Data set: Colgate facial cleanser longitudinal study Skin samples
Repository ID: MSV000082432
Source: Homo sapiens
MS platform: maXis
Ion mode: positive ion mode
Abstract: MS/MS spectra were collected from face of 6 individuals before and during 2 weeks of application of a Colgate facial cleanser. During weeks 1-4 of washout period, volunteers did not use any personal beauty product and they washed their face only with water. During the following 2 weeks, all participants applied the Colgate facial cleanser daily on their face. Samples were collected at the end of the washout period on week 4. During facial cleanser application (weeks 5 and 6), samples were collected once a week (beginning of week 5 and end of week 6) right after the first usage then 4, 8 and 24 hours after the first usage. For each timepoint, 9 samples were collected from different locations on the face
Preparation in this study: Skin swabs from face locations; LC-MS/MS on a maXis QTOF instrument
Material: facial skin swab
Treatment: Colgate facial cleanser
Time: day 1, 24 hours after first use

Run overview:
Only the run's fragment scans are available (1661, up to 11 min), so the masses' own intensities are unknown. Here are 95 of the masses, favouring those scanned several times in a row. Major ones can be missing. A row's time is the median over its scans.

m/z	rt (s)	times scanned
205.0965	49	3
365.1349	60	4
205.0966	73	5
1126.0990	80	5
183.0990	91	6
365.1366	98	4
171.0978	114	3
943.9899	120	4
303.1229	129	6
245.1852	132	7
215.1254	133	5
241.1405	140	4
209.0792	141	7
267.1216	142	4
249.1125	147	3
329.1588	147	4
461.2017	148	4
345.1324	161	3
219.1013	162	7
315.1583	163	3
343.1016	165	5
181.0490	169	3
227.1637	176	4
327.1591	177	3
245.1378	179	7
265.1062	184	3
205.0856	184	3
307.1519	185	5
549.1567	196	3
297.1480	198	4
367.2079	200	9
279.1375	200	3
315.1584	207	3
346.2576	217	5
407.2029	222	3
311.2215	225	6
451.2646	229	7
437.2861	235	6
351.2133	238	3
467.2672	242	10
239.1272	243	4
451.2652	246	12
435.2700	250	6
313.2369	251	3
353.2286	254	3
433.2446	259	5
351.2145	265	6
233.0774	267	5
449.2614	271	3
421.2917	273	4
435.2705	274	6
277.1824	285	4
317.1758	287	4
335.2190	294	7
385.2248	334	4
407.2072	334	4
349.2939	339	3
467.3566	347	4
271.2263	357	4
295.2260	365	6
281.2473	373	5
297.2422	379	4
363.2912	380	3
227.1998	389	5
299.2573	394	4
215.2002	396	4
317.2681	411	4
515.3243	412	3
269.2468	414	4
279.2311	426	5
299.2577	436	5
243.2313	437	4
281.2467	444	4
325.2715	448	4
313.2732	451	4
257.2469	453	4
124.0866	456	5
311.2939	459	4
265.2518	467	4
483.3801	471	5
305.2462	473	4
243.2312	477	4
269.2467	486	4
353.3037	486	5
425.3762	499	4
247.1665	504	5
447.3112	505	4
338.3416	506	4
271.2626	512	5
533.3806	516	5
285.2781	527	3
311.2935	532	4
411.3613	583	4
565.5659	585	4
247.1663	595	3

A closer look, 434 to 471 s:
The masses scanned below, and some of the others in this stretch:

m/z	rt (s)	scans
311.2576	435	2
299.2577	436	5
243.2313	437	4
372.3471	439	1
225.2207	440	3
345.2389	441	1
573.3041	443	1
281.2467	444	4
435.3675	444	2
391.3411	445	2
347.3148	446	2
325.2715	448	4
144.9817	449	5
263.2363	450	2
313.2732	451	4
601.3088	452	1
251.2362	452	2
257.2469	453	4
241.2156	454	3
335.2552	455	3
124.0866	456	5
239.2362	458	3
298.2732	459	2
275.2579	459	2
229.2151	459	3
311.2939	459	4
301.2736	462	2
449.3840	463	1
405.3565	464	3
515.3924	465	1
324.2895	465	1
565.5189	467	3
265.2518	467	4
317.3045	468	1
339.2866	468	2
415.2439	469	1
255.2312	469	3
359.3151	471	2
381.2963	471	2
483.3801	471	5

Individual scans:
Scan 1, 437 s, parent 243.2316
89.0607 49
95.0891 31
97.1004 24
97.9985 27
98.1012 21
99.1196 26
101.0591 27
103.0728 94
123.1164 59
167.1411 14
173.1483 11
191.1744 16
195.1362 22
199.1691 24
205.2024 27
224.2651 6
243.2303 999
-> Ion formula C15H31O2+; adduct and structure open.

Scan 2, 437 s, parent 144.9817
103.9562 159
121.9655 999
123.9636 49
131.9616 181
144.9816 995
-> Best ion formula, uncertain: C5H2N2NaS+. This scan alone may not settle the call. Much of the strong signal is not assigned to this ion.

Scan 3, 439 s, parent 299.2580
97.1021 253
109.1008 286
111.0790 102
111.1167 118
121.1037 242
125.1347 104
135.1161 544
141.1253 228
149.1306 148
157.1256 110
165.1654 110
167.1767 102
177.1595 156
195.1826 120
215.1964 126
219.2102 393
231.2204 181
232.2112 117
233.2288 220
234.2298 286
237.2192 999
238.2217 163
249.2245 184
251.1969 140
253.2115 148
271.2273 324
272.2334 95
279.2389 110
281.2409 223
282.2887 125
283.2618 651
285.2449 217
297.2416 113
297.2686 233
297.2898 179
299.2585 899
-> Ion formula C18H35O3+; adduct and structure open.

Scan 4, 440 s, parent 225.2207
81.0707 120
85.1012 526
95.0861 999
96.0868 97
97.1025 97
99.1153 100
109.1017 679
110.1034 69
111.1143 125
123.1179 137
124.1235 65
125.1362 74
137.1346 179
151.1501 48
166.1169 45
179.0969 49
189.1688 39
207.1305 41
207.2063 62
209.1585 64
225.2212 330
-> Ion formula C15H29O+; adduct and structure open. This scan alone may not settle the call.
Chance of each structure for C15H30O2 [M+H-H2O]+: 18% Pentadecanoic acid, CCCCCCCCCCCCCCC(=O)O; 7% 2-hydroxypentadecan-4-one, CCCCCCCCCCCC(=O)CC(C)O; 5% 1-hydroxypentadecan-4-one, CCCCCCCCCCCC(=O)CCCO; 70% not listed
Assigned peaks: 225.2212 = precursor; 123.1179 = C9H15+; 109.1017 = C8H13+; 95.0861 = C7H11+; 85.1012 = C6H13+; 81.0707 = C6H9+

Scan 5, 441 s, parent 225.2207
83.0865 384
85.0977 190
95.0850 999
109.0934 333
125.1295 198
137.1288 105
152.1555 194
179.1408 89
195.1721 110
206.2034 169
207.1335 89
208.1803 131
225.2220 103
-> C15H29O+; most likely C15H28O as [M+H]+. No structure assigned.
Chance of each structure for C15H28O [M+H]+: 17% Cyclopentadecanone, O=C1CCCCCCCCCCCCCC1; 10% Artemisinol, CC1CCC2C(C)CCC(C(C)CO)C2C1; 73% not listed
Assigned peaks: 225.2220 = precursor; 95.0850 = C7H11+; 83.0865 = C6H11+

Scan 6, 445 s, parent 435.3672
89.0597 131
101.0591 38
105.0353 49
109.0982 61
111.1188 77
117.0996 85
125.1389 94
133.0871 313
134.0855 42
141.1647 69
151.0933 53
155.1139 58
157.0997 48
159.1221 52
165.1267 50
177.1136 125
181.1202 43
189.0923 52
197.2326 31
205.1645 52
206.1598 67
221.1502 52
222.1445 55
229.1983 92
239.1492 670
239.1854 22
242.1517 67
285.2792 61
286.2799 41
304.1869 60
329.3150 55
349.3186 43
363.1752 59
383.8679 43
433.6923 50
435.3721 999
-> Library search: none. Formula: undetermined. Fragments with one fitting formula: 141.1647 C10H21+, 89.0597 C4H9O2+. Possible markers: 89.0597 (polyethylene glycol unit).

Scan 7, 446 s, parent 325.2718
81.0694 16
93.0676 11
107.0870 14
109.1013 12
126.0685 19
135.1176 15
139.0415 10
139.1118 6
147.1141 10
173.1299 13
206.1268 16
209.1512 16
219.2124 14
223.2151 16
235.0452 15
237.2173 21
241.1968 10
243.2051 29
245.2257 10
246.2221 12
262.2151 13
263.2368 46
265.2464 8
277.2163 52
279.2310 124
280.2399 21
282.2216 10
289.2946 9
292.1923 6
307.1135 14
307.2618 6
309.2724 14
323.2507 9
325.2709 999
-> Best ion formula, uncertain: C20H37O3+.
Assigned peaks: 325.2709 = precursor; 307.2618 = C20H35O2+ (H2O lost); 279.2310 = C18H31O2+ (C2H6O lost); 277.2163 = C18H29O2+; 263.2368 = C18H31O+ (C2H6O2 lost); 245.2257 = C18H29+; 139.1118 = C9H15O+; 135.1176 = C10H15+; 109.1013 = C8H13+; 81.0694 = C6H9+

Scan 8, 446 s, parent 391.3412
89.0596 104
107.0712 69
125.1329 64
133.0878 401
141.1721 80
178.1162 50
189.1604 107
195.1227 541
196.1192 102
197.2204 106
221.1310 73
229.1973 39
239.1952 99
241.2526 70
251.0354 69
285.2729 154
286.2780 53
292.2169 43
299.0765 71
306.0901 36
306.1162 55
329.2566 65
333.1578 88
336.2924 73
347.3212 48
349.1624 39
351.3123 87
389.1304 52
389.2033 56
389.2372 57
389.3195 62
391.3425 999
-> C22H47O5+; most likely C22H46O5 as [M+H]+. No structure assigned.

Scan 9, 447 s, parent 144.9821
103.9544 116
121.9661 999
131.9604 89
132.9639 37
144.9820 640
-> Likely inorganic or metal-containing ion.

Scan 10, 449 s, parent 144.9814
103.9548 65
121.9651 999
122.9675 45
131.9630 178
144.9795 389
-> Likely inorganic or metal-containing ion.

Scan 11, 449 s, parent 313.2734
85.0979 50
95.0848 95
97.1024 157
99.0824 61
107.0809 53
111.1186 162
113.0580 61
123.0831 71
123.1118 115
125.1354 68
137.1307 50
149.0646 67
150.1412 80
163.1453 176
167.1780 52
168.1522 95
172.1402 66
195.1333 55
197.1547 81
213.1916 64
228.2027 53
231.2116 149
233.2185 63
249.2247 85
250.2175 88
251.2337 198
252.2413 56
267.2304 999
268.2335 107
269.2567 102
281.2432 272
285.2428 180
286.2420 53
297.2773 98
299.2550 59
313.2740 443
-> Best ion formula, uncertain: C19H37O3+.
Assigned peaks: 313.2740 = precursor; 285.2428 = C17H33O3+ (C2H4 lost); 267.2304 = C17H31O2+ (C2H6O lost); 231.2116 = C17H27+; 197.1547 = C12H21O2+; 167.1780 = C12H23+; 95.0848 = C7H11+

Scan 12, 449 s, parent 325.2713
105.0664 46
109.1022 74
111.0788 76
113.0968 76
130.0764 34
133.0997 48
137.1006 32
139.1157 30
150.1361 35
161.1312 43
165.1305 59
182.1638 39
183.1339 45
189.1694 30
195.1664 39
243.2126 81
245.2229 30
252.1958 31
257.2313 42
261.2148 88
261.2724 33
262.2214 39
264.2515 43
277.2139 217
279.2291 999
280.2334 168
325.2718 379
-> Ion formula C20H37O3+; adduct and structure open. This scan alone may not settle the call.
Assigned peaks: 325.2718 = precursor; 279.2291 = C18H31O2+ (C2H6O lost); 277.2139 = C18H29O2+; 161.1312 = C12H17+; 133.0997 = C10H13+; 113.0968 = C7H13O+; 109.1022 = C8H13+

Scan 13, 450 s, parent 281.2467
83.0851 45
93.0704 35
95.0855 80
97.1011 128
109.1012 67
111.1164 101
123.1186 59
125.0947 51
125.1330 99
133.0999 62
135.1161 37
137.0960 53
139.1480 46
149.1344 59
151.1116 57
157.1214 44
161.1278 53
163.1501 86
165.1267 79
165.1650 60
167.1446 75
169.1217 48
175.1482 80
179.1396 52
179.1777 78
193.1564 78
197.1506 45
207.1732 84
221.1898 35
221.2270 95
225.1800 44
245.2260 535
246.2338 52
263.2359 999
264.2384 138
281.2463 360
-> C18H33O2+; most likely C18H32O2 as [M+H]+. No structure assigned. Class: Fatty Acyls.
Assigned peaks: 281.2463 = precursor; 263.2359 = C18H31O+ (H2O lost); 245.2260 = C18H29+ (2 H2O lost); 221.2270 = C16H29+ (C2H4O2 lost); 207.1732 = C14H23O+ (C4H10O lost); 179.1777 = C13H23+; 169.1217 = C10H17O2+; 165.1267 = C11H17O+; 157.1214 = C9H17O2+; 151.1116 = C10H15O+; 139.1480 = C10H19+; 137.0960 = C9H13O+; 133.0999 = C10H13+; 125.1330 = C9H17+; 125.0947 = C8H13O+; 111.1164 = C8H15+; 109.1012 = C8H13+; 97.1011 = C7H13+; 95.0855 = C7H11+; 83.0851 = C6H11+

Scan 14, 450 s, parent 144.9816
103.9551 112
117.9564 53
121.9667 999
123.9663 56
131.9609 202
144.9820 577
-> Likely inorganic or metal-containing ion.

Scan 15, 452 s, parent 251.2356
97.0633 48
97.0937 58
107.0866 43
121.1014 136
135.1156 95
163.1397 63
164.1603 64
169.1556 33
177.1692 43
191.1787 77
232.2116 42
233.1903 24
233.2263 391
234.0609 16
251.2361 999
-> C17H31O+; most likely C17H30O as [M+H]+. No structure assigned.
Assigned peaks: 251.2361 = precursor; 233.2263 = C17H29+ (H2O lost); 191.1787 = C14H23+ (C3H8O lost); 135.1156 = C10H15+; 121.1014 = C9H13+; 107.0866 = C8H11+; 97.0633 = C6H9O+

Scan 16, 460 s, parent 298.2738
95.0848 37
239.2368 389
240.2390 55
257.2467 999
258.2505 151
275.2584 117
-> Ion formula C18H36NO2+; adduct and structure open.
Assigned peaks: 257.2467 = C16H33O2+ (C2H3N lost); 239.2368 = C16H31O+ (C2H5NO lost)

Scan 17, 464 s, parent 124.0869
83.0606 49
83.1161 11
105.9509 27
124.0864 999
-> Ion formula C6H10N3+; adduct and structure open.
Assigned peaks: 124.0864 = precursor; 83.0606 = C4H7N2+ (C2H3N lost)

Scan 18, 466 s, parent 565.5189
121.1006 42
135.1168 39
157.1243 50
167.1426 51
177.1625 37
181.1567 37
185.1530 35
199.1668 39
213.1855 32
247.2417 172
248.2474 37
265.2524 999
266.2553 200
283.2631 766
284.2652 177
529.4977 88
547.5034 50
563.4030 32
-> Ion formula C36H69O4+; adduct and structure open. Class: Fatty Acyls.
Assigned peaks: 547.5034 = C36H67O3+ (H2O lost); 529.4977 = C36H65O2+ (2 H2O lost); 283.2631 = C18H35O2+; 265.2524 = C18H33O+; 247.2417 = C18H31+; 167.1426 = C11H19O+; 121.1006 = C9H13+

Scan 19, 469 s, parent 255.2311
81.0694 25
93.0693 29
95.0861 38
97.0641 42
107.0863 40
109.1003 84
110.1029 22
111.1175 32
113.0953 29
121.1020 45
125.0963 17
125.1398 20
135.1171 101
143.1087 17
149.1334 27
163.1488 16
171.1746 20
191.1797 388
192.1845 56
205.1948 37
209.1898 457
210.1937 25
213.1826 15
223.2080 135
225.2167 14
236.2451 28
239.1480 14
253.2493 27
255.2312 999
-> Ion formula C16H31O2+; adduct and structure open. Class: Fatty Acyls.
Assigned peaks: 255.2312 = precursor; 209.1898 = C14H25O+ (C2H6O lost); 205.1948 = C15H25+; 191.1797 = C14H23+; 171.1746 = C11H23O+ (C5H8O lost); 135.1171 = C10H15+; 121.1020 = C9H13+; 113.0953 = C7H13O+; 111.1175 = C8H15+; 109.1003 = C8H13+; 107.0863 = C8H11+; 97.0641 = C6H9O+; 95.0861 = C7H11+; 93.0693 = C7H9+; 81.0694 = C6H9+

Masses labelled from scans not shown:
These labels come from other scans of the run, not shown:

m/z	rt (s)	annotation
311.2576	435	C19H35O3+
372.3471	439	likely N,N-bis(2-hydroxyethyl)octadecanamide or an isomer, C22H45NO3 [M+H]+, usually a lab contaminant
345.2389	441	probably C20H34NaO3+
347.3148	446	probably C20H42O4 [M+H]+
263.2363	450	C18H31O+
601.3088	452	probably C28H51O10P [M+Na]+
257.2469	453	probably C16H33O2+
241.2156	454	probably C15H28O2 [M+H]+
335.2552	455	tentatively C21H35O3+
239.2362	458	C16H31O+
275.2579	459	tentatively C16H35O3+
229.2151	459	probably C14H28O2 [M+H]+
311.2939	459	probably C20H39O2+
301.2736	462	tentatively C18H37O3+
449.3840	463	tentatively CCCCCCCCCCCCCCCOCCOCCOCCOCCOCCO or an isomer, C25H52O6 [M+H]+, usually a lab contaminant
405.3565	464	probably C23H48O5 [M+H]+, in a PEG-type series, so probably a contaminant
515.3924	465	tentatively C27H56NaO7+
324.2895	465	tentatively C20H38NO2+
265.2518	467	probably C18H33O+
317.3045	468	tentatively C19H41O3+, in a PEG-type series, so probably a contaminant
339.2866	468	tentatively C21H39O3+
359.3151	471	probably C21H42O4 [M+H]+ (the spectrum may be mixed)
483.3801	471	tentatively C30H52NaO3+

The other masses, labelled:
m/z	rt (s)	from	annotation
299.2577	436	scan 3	probably C18H35O3+
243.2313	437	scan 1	probably C15H31O2+
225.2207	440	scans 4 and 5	probably C15H28O [M+H]+
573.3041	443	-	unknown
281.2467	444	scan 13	probably C18H32O2 [M+H]+
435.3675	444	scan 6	unknown
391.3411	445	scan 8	probably C22H46O5 [M+H]+
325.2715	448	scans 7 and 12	tentatively C20H37O3+
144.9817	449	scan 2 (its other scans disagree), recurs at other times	tentatively C5H2N2NaS+ (the spectrum may be mixed) (perhaps background, or a peak's tail)
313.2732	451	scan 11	tentatively C19H37O3+
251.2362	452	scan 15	probably C17H30O [M+H]+
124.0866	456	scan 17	C6H10N3+
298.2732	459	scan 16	C18H36NO2+
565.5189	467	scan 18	C36H69O4+
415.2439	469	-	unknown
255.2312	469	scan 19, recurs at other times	C16H31O2+ (perhaps background, or a peak's tail)
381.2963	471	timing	probably [M+Na]+ of the molecule that gives 359.3151 (C21H42O4)

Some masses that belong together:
- At 471 s, 2 masses probably come from one molecule, C21H42O4: 359.3151 [M+H]+ and 381.2963 [M+Na]+.